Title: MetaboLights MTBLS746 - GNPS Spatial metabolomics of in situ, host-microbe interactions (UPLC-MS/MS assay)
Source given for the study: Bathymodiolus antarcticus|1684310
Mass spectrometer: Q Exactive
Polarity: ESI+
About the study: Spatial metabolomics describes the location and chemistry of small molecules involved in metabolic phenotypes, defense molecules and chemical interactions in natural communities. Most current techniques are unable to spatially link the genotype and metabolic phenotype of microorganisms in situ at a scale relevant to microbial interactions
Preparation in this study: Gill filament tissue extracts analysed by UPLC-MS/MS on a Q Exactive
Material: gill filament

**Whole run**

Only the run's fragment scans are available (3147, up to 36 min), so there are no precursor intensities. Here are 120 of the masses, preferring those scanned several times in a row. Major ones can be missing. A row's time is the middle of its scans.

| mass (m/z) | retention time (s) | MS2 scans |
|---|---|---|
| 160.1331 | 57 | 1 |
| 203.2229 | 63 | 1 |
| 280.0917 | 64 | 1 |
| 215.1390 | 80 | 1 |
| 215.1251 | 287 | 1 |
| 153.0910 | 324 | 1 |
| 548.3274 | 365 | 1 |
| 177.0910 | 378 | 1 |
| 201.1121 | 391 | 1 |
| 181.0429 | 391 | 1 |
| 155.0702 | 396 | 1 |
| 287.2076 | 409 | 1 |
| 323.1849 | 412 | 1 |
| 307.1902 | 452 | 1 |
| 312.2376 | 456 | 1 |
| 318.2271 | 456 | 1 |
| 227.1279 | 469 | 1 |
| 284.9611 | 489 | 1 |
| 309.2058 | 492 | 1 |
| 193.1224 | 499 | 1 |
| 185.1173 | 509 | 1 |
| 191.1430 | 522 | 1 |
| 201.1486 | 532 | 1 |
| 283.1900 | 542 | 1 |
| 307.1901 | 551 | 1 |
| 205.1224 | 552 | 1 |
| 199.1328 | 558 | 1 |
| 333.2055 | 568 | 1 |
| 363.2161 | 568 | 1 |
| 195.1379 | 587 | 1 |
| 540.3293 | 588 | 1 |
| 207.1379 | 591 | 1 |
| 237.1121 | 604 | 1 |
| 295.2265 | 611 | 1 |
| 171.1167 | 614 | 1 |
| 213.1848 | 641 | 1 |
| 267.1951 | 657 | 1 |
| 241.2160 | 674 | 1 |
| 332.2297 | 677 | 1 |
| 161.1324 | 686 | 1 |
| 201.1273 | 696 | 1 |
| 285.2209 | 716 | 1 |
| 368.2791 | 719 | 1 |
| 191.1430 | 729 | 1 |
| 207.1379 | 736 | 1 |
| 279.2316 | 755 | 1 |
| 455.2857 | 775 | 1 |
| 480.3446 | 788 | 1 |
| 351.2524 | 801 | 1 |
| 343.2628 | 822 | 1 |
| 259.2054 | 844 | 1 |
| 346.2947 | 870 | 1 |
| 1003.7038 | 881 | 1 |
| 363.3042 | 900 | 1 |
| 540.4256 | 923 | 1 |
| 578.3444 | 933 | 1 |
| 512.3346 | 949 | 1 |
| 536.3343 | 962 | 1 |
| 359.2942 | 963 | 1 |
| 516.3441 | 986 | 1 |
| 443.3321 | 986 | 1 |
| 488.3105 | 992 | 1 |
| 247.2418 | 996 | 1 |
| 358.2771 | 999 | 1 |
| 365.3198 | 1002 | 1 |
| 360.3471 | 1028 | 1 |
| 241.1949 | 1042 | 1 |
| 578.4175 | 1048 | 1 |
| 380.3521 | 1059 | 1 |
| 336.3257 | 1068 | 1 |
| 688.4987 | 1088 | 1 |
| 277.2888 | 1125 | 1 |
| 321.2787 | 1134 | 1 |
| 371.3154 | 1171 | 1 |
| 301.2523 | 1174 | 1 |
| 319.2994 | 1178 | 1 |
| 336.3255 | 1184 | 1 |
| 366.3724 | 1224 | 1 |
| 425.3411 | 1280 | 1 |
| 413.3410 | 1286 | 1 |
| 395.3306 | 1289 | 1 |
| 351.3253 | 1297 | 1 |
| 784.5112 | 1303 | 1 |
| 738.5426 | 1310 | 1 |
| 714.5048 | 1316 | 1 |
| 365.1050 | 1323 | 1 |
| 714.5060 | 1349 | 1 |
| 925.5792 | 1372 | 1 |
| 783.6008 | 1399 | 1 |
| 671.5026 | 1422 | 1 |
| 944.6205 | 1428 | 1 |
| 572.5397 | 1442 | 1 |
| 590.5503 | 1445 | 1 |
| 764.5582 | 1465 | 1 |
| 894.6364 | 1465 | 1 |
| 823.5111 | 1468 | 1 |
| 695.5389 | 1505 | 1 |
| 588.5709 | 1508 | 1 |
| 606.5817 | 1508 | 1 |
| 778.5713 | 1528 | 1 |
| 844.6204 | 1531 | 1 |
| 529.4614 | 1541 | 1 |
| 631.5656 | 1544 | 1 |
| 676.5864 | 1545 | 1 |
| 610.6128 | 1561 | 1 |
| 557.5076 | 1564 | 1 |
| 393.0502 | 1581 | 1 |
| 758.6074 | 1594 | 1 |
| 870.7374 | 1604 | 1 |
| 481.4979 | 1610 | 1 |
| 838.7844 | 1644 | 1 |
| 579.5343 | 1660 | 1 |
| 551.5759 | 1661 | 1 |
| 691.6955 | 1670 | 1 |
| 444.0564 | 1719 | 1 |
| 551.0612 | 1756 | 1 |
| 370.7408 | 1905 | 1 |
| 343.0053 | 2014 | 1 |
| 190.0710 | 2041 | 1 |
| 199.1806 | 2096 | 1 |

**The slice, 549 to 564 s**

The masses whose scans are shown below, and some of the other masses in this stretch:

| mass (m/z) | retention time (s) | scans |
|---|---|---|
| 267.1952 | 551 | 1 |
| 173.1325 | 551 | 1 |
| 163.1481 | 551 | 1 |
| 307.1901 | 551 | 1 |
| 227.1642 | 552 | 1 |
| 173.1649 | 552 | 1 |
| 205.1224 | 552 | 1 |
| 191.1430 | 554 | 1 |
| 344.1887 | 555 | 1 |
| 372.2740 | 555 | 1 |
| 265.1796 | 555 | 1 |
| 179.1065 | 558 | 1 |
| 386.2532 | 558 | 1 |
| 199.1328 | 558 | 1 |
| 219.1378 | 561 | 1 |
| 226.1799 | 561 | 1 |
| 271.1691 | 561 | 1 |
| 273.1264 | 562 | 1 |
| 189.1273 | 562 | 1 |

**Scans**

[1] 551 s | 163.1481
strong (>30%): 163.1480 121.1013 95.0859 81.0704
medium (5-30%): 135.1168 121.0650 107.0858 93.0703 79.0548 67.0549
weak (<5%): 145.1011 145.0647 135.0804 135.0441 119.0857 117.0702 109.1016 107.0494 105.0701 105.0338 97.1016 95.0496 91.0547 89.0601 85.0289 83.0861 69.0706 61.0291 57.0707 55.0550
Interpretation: Composition C12H19+; not identified further.
Fragment ions:
m/z 67.0549 C5H7+ loss of C7H12
m/z 69.0706 C5H9+ loss of C7H10
m/z 79.0548 C6H7+ loss of C6H12
m/z 81.0704 C6H9+ loss of C6H10
m/z 83.0861 C6H11+ loss of C6H8
m/z 93.0703 C7H9+ loss of C5H10
m/z 95.0859 C7H11+ loss of C5H8
m/z 107.0858 C8H11+ loss of C4H8
m/z 119.0857 C9H11+ loss of C3H8
m/z 135.1168 C10H15+ loss of C2H4
m/z 163.1480 C12H19+ (precursor)

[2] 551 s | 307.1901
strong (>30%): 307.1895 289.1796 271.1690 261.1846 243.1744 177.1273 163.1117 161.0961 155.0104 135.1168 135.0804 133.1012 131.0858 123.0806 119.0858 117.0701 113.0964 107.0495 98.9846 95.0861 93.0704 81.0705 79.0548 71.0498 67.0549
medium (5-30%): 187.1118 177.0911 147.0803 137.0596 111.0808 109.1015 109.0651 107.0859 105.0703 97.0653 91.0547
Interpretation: Composition C18H27O4+; not identified further.
Fragment ions:
m/z 67.0549 C5H7+
m/z 71.0498 C4H7O+
m/z 79.0548 C6H7+
m/z 81.0705 C6H9+
m/z 91.0547 C7H7+
m/z 93.0704 C7H9+
m/z 95.0861 C7H11+
m/z 97.0653 C6H9O+
m/z 105.0703 C8H9+
m/z 107.0495 C7H7O+
m/z 107.0859 C8H11+
m/z 109.0651 C7H9O+
m/z 109.1015 C8H13+
m/z 111.0808 C7H11O+
m/z 113.0964 C7H13O+
m/z 117.0701 C9H9+
m/z 119.0858 C9H11+
m/z 123.0806 C8H11O+
m/z 131.0858 C10H11+
m/z 133.1012 C10H13+
m/z 135.0804 C9H11O+
m/z 135.1168 C10H15+
m/z 137.0596 C8H9O2+
m/z 147.0803 C10H11O+
m/z 161.0961 C11H13O+
m/z 163.1117 C11H15O+
m/z 177.0911 C11H13O2+
m/z 177.1273 C12H17O+
m/z 187.1118 C13H15O+
m/z 243.1744 C17H23O+ loss of CH2O2 + H2O
m/z 271.1690 C18H23O2+ loss of 2 H2O
m/z 289.1796 C18H25O3+ loss of H2O
m/z 307.1895 C18H27O4+ (precursor)

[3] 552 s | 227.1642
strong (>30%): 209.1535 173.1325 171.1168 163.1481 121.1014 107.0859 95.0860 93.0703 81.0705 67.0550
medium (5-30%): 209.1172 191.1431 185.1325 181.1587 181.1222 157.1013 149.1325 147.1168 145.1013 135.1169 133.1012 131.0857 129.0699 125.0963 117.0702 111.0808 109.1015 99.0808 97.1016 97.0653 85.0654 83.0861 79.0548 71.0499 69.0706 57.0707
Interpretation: Composition C13H23O3+; not identified further.
Fragment ions:
m/z 57.0707 C4H9+
m/z 67.0550 C5H7+
m/z 69.0706 C5H9+
m/z 71.0499 C4H7O+
m/z 79.0548 C6H7+
m/z 81.0705 C6H9+
m/z 83.0861 C6H11+
m/z 85.0654 C5H9O+
m/z 93.0703 C7H9+
m/z 95.0860 C7H11+
m/z 97.0653 C6H9O+
m/z 97.1016 C7H13+
m/z 99.0808 C6H11O+
m/z 107.0859 C8H11+
m/z 109.1015 C8H13+
m/z 111.0808 C7H11O+
m/z 117.0702 C9H9+
m/z 125.0963 C8H13O+
m/z 129.0699 C10H9+
m/z 131.0857 C10H11+
m/z 133.1012 C10H13+
m/z 135.1169 C10H15+ loss of C3H8O3
m/z 145.1013 C11H13+
m/z 147.1168 C11H15+
m/z 149.1325 C11H17+ loss of C2H6O3
m/z 157.1013 C12H13+
m/z 163.1481 C12H19+ loss of CH2O2 + H2O
m/z 173.1325 C13H17+ loss of 3 H2O
m/z 181.1222 C11H17O2+ loss of C2H6O
m/z 181.1587 C12H21O+ loss of CH2O2
m/z 191.1431 C13H19O+ loss of 2 H2O
m/z 209.1535 C13H21O2+ loss of H2O

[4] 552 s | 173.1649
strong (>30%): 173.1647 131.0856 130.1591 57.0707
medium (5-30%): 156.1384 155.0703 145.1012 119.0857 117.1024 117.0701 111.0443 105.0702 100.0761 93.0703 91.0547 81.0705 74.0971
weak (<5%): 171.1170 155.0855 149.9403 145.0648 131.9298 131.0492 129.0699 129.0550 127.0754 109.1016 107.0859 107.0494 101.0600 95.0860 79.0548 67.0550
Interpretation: C9H21N2O+; most likely C9H20N2O as [M+H]+. No structure assigned. Likely class: Organic carbonic acids and derivatives.
Fragment ions:
m/z 57.0707 C4H9+
m/z 67.0550 C5H7+
m/z 74.0971 C4H12N+ loss of C5H9NO
m/z 79.0548 C6H7+
m/z 81.0705 C6H9+
m/z 91.0547 C7H7+
m/z 93.0703 C7H9+
m/z 95.0860 C7H11+
m/z 100.0761 C5H10NO+ loss of C4H11N
m/z 117.1024 C5H13N2O+ loss of C4H8
m/z 130.1591 C8H20N+ loss of HNCO
m/z 156.1384 C9H18NO+ loss of NH3
m/z 173.1647 C9H21N2O+ (precursor)
Candidates for C9H20N2O [M+H]+, with the chance of each:
1,1-dibutylurea, CCCCN(CCCC)C(N)=O: 0.20
other: 0.80

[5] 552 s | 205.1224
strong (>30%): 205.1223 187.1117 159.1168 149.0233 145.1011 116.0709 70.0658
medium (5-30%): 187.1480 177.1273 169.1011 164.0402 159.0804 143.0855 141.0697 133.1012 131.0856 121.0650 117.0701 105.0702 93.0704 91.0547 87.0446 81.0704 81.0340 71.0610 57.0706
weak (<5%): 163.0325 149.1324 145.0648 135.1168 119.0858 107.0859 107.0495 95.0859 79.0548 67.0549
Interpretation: Precursor loses H2O to 187.1117, 2 H2O to 169.1011, CH2O2 to 159.1168, C2H4O2 to 145.1011. Fragments with one fitting formula: 159.1168 C12H15+, 159.0804 C11H11O+, 145.1011 C11H13+, 143.0855 C11H11+, 133.1012 C10H13+, 131.0856 C10H11+, 121.0650 C8H9O+, 117.0701 C9H9+, 105.0702 C8H9+, 93.0704 C7H9+, 91.0547 C7H7+, 87.0446 C4H7O2+, 81.0704 C6H9+, 81.0340 C5H5O+, 71.0610 C3H7N2+, 70.0658 C4H8N+. Commonly read as 70.0658 (proline immonium), though other structures fit. No confident formula. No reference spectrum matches.

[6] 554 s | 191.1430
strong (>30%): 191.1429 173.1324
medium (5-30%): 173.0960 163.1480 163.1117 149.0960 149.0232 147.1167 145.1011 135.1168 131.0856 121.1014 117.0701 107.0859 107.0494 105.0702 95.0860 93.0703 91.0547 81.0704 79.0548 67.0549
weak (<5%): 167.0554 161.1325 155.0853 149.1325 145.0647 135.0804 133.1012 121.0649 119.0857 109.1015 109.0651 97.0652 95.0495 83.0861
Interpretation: Composition C13H19O+; not identified further.
Fragment ions:
m/z 67.0549 C5H7+
m/z 79.0548 C6H7+
m/z 81.0704 C6H9+
m/z 83.0861 C6H11+
m/z 91.0547 C7H7+
m/z 93.0703 C7H9+ loss of C6H10O
m/z 95.0495 C6H7O+ loss of C7H12
m/z 95.0860 C7H11+ loss of C6H8O
m/z 97.0652 C6H9O+ loss of C7H10
m/z 105.0702 C8H9+ loss of C5H10O
m/z 107.0494 C7H7O+ loss of C6H12
m/z 107.0859 C8H11+ loss of C5H8O
m/z 109.0651 C7H9O+ loss of C6H10
m/z 109.1015 C8H13+ loss of C5H6O
m/z 117.0701 C9H9+ loss of C4H10O
m/z 119.0857 C9H11+ loss of C4H8O
m/z 121.0649 C8H9O+ loss of C5H10
m/z 131.0856 C10H11+ loss of C3H8O
m/z 133.1012 C10H13+ loss of C3H6O
m/z 135.0804 C9H11O+ loss of C4H8
m/z 135.1168 C10H15+ loss of C3H4O
m/z 145.1011 C11H13+ loss of C2H6O
m/z 147.1167 C11H15+ loss of C2H4O
m/z 149.0960 C10H13O+ loss of C3H6
m/z 149.1325 C11H17+ loss of C2H2O
m/z 161.1325 C12H17+ loss of CH2O
m/z 163.1117 C11H15O+ loss of C2H4
m/z 163.1480 C12H19+ loss of CO
m/z 173.1324 C13H17+ loss of H2O
m/z 191.1429 C13H19O+ (precursor)

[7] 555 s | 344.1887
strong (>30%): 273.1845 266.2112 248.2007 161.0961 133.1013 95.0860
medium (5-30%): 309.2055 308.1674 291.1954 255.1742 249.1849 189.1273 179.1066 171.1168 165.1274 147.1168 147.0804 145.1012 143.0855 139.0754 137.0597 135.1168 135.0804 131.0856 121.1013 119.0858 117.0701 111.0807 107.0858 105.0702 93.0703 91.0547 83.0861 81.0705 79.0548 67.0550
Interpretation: Tentative composition C17H30NO4S+.
Fragment ions:
m/z 67.0550 C5H7+
m/z 79.0548 C6H7+
m/z 81.0705 C6H9+
m/z 83.0861 C6H11+
m/z 91.0547 C7H7+
m/z 93.0703 C7H9+
m/z 95.0860 C7H11+
m/z 105.0702 C8H9+
m/z 107.0858 C8H11+
m/z 111.0807 C7H11O+
m/z 117.0701 C9H9+
m/z 119.0858 C9H11+
m/z 131.0856 C10H11+
m/z 133.1013 C10H13+
m/z 135.0804 C9H11O+
m/z 135.1168 C10H15+
m/z 137.0597 C8H9O2+
m/z 139.0754 C8H11O2+
m/z 143.0855 C11H11+
m/z 145.1012 C11H13+
m/z 147.0804 C10H11O+
m/z 147.1168 C11H15+
m/z 161.0961 C11H13O+
m/z 165.1274 C11H17O+
m/z 171.1168 C13H15+
m/z 179.1066 C11H15O2+
m/z 189.1273 C13H17O+
m/z 248.2007 C16H26NO+ loss of CH4O3S
m/z 249.1849 C16H25O2+ loss of CH5NO2S
m/z 266.2112 C16H28NO2+ loss of CH2O2S

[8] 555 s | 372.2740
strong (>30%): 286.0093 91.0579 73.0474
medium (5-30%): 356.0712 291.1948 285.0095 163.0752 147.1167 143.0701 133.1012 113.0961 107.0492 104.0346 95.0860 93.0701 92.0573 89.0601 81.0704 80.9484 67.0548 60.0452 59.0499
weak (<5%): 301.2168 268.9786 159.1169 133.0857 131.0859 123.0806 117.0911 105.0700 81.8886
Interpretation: Tentative composition C20H38NO5+. Much of the strong signal is not assigned to this ion.

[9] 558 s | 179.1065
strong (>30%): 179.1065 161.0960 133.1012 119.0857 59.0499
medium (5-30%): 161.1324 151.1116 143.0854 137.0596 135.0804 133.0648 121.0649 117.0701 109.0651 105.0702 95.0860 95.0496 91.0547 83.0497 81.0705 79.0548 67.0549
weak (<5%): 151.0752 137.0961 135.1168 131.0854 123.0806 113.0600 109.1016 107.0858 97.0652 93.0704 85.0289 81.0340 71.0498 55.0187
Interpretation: Composition C11H15O2+; not identified further.
Fragment ions:
m/z 55.0187 C3H3O+
m/z 59.0499 C3H7O+
m/z 67.0549 C5H7+
m/z 79.0548 C6H7+
m/z 81.0705 C6H9+ loss of C5H6O2
m/z 83.0497 C5H7O+ loss of C6H8O
m/z 91.0547 C7H7+ loss of C4H8O2
m/z 93.0704 C7H9+ loss of C4H6O2
m/z 95.0496 C6H7O+ loss of C5H8O
m/z 95.0860 C7H11+ loss of C4H4O2
m/z 97.0652 C6H9O+ loss of C5H6O
m/z 105.0702 C8H9+ loss of C3H6O2
m/z 107.0858 C8H11+ loss of C3H4O2
m/z 109.0651 C7H9O+ loss of C4H6O
m/z 117.0701 C9H9+ loss of C2H6O2
m/z 119.0857 C9H11+ loss of C2H4O2
m/z 121.0649 C8H9O+ loss of C3H6O
m/z 133.0648 C9H9O+ loss of C2H6O
m/z 133.1012 C10H13+ loss of CH2O2
m/z 135.0804 C9H11O+ loss of C2H4O
m/z 137.0596 C8H9O2+ loss of C3H6
m/z 137.0961 C9H13O+ loss of C2H2O
m/z 143.0854 C11H11+ loss of 2 H2O
m/z 151.1116 C10H15O+ loss of CO
m/z 161.0960 C11H13O+ loss of H2O
m/z 179.1065 C11H15O2+ (precursor)

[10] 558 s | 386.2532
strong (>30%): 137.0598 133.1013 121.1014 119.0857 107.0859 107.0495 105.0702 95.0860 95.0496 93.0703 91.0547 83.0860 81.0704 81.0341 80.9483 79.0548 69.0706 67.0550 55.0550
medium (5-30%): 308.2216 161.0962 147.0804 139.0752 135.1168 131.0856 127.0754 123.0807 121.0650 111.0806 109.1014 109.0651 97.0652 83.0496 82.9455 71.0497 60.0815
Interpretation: Composition C20H36NO6+; not identified further.
Fragment ions:
m/z 55.0550 C4H7+
m/z 67.0550 C5H7+
m/z 69.0706 C5H9+
m/z 71.0497 C4H7O+
m/z 79.0548 C6H7+
m/z 81.0341 C5H5O+
m/z 81.0704 C6H9+
m/z 83.0496 C5H7O+
m/z 83.0860 C6H11+
m/z 91.0547 C7H7+
m/z 93.0703 C7H9+
m/z 95.0496 C6H7O+
m/z 95.0860 C7H11+
m/z 97.0652 C6H9O+
m/z 105.0702 C8H9+
m/z 107.0495 C7H7O+
m/z 107.0859 C8H11+
m/z 109.0651 C7H9O+
m/z 109.1014 C8H13+
m/z 111.0806 C7H11O+
m/z 119.0857 C9H11+
m/z 121.0650 C8H9O+
m/z 123.0807 C8H11O+
m/z 127.0754 C7H11O2+
m/z 131.0856 C10H11+
m/z 133.1013 C10H13+
m/z 135.1168 C10H15+
m/z 137.0598 C8H9O2+
m/z 139.0752 C8H11O2+
m/z 147.0804 C10H11O+
m/z 161.0962 C11H13O+

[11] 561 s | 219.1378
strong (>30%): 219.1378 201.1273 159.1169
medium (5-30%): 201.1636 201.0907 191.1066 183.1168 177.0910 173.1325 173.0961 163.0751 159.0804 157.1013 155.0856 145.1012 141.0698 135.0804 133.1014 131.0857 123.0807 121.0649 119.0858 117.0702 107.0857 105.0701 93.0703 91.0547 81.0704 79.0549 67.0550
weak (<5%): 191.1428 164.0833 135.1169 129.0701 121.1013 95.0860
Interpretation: Composition C14H19O2+; not identified further.
Fragment ions:
m/z 67.0550 C5H7+
m/z 79.0549 C6H7+
m/z 81.0704 C6H9+
m/z 91.0547 C7H7+
m/z 93.0703 C7H9+
m/z 95.0860 C7H11+
m/z 105.0701 C8H9+
m/z 107.0857 C8H11+
m/z 117.0702 C9H9+
m/z 119.0858 C9H11+
m/z 121.0649 C8H9O+ loss of C6H10O
m/z 123.0807 C8H11O+ loss of C6H8O
m/z 129.0701 C10H9+ loss of C4H10O2
m/z 131.0857 C10H11+ loss of C4H8O2
m/z 133.1014 C10H13+ loss of C4H6O2
m/z 135.0804 C9H11O+ loss of C5H8O
m/z 135.1169 C10H15+ loss of C4H4O2
m/z 141.0698 C11H9+
m/z 145.1012 C11H13+ loss of C3H6O2
m/z 155.0856 C12H11+
m/z 157.1013 C12H13+ loss of C2H6O2
m/z 159.0804 C11H11O+ loss of C3H8O
m/z 159.1169 C12H15+ loss of C2H4O2
m/z 163.0751 C10H11O2+ loss of C4H8
m/z 164.0833 C10H12O2+•
m/z 173.0961 C12H13O+ loss of C2H6O
m/z 173.1325 C13H17+ loss of CH2O2
m/z 177.0910 C11H13O2+ loss of C3H6
m/z 183.1168 C14H15+ loss of 2 H2O
m/z 191.1066 C12H15O2+ loss of C2H4
m/z 191.1428 C13H19O+ loss of CO
m/z 201.1273 C14H17O+ loss of H2O
m/z 219.1378 C14H19O2+ (precursor)

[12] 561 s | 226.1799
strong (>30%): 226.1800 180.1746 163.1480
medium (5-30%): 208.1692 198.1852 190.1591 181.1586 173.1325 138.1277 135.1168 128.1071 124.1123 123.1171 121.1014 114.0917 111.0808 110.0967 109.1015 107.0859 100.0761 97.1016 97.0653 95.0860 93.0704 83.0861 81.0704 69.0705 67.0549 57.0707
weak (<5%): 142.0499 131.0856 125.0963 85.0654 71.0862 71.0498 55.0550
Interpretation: Composition C13H24NO2+; not identified further.
Fragment ions:
m/z 55.0550 C4H7+
m/z 57.0707 C4H9+
m/z 67.0549 C5H7+
m/z 69.0705 C5H9+
m/z 71.0498 C4H7O+
m/z 71.0862 C5H11+
m/z 81.0704 C6H9+
m/z 83.0861 C6H11+
m/z 85.0654 C5H9O+
m/z 93.0704 C7H9+
m/z 95.0860 C7H11+
m/z 97.0653 C6H9O+
m/z 97.1016 C7H13+
m/z 100.0761 C5H10NO+
m/z 107.0859 C8H11+
m/z 109.1015 C8H13+
m/z 110.0967 C7H12N+
m/z 111.0808 C7H11O+
m/z 114.0917 C6H12NO+
m/z 123.1171 C9H15+
m/z 124.1123 C8H14N+
m/z 125.0963 C8H13O+
m/z 128.1071 C7H14NO+ loss of C6H10O
m/z 131.0856 C10H11+
m/z 135.1168 C10H15+ loss of C3H9NO2
m/z 138.1277 C9H16N+ loss of C4H8O2
m/z 163.1480 C12H19+ loss of CH5NO2
m/z 173.1325 C13H17+ loss of 2 H2O + NH3
m/z 180.1746 C12H22N+ loss of CH2O2
m/z 181.1586 C12H21O+ loss of CH3NO
m/z 190.1591 C13H20N+ loss of 2 H2O
m/z 198.1852 C12H24NO+ loss of CO
m/z 208.1692 C13H22NO+ loss of H2O
m/z 226.1800 C13H24NO2+ (precursor)

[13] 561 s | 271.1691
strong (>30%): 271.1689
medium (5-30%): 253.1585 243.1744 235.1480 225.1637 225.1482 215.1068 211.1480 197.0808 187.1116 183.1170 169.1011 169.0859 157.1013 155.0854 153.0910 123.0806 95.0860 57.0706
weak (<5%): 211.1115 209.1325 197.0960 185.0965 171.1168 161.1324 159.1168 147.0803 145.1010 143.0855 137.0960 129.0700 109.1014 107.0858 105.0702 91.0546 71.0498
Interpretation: Tentative composition C18H23O2+.
Fragment ions:
m/z 57.0706 C4H9+
m/z 71.0498 C4H7O+
m/z 91.0546 C7H7+
m/z 95.0860 C7H11+
m/z 105.0702 C8H9+
m/z 107.0858 C8H11+
m/z 109.1014 C8H13+
m/z 123.0806 C8H11O+
m/z 129.0700 C10H9+
m/z 137.0960 C9H13O+
m/z 143.0855 C11H11+
m/z 145.1010 C11H13+
m/z 147.0803 C10H11O+
m/z 153.0910 C9H13O2+
m/z 155.0854 C12H11+
m/z 157.1013 C12H13+
m/z 159.1168 C12H15+
m/z 161.1324 C12H17+
m/z 169.1011 C13H13+
m/z 171.1168 C13H15+
m/z 183.1170 C14H15+ loss of C4H8O2
m/z 185.0965 C13H13O+ loss of C5H10O
m/z 187.1116 C13H15O+ loss of C5H8O
m/z 197.0960 C14H13O+ loss of C4H10O
m/z 209.1325 C16H17+ loss of C2H6O2
m/z 211.1115 C15H15O+ loss of C3H8O
m/z 211.1480 C16H19+ loss of C2H4O2
m/z 215.1068 C14H15O2+ loss of C4H8
m/z 225.1637 C17H21+ loss of CH2O2
m/z 235.1480 C18H19+ loss of 2 H2O
m/z 243.1744 C17H23O+ loss of CO
m/z 253.1585 C18H21O+ loss of H2O
m/z 271.1689 C18H23O2+ (precursor)

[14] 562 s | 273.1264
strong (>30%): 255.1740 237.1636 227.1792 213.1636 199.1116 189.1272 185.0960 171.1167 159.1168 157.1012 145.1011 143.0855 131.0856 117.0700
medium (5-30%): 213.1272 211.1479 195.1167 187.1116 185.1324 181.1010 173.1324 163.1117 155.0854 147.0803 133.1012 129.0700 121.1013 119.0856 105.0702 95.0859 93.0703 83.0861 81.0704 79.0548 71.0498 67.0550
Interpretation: Tentative composition C20H17O+. Possibly formed in the source.

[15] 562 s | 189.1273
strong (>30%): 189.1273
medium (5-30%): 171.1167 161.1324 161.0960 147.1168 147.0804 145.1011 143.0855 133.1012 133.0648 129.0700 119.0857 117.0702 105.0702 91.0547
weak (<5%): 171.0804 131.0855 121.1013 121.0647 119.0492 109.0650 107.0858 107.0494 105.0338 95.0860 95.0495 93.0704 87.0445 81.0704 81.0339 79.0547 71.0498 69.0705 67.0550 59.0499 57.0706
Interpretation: Composition C13H17O+; not identified further.
Fragment ions:
m/z 57.0706 C4H9+
m/z 59.0499 C3H7O+
m/z 67.0550 C5H7+
m/z 69.0705 C5H9+
m/z 71.0498 C4H7O+
m/z 79.0547 C6H7+
m/z 81.0339 C5H5O+
m/z 81.0704 C6H9+
m/z 91.0547 C7H7+ loss of C6H10O
m/z 93.0704 C7H9+ loss of C6H8O
m/z 95.0495 C6H7O+ loss of C7H10
m/z 95.0860 C7H11+ loss of C6H6O
m/z 105.0338 C7H5O+ loss of C6H12
m/z 105.0702 C8H9+ loss of C5H8O
m/z 107.0494 C7H7O+ loss of C6H10
m/z 107.0858 C8H11+ loss of C5H6O
m/z 109.0650 C7H9O+ loss of C6H8
m/z 117.0702 C9H9+ loss of C4H8O
m/z 119.0492 C8H7O+ loss of C5H10
m/z 119.0857 C9H11+ loss of C4H6O
m/z 121.0647 C8H9O+ loss of C5H8
m/z 129.0700 C10H9+ loss of C3H8O
m/z 131.0855 C10H11+ loss of C3H6O
m/z 133.0648 C9H9O+ loss of C4H8
m/z 133.1012 C10H13+ loss of C3H4O
m/z 143.0855 C11H11+ loss of C2H6O
m/z 145.1011 C11H13+ loss of C2H4O
m/z 147.0804 C10H11O+ loss of C3H6
m/z 147.1168 C11H15+ loss of C2H2O
m/z 161.0960 C11H13O+ loss of C2H4
m/z 161.1324 C12H17+ loss of CO
m/z 171.1167 C13H15+ loss of H2O
m/z 189.1273 C13H17O+ (precursor)

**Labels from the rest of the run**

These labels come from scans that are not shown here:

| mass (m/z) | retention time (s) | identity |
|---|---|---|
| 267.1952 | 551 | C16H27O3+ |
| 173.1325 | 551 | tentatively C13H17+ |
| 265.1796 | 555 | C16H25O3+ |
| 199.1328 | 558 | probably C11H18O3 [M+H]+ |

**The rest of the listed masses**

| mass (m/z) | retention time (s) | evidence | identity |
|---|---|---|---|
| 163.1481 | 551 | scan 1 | C12H19+ |
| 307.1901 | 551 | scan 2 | C18H27O4+ |
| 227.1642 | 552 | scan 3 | C13H23O3+ |
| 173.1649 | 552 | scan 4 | probably C9H20N2O [M+H]+ |
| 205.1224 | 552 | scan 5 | unassigned |
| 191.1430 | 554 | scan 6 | C13H19O+ |
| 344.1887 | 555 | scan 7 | tentatively C17H30NO4S+ |
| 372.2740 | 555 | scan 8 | tentatively C20H38NO5+ (the spectrum may be mixed) |
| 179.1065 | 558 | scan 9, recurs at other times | C11H15O2+ (perhaps background, or a peak's tail) |
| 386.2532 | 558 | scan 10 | C20H36NO6+ |
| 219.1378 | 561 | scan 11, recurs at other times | C14H19O2+ (perhaps background, or a peak's tail) |
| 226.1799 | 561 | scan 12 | C13H24NO2+ |
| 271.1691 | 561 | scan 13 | tentatively C18H23O2+ |
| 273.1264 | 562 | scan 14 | tentatively C20H17O+ |
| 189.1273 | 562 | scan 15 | C13H17O+ |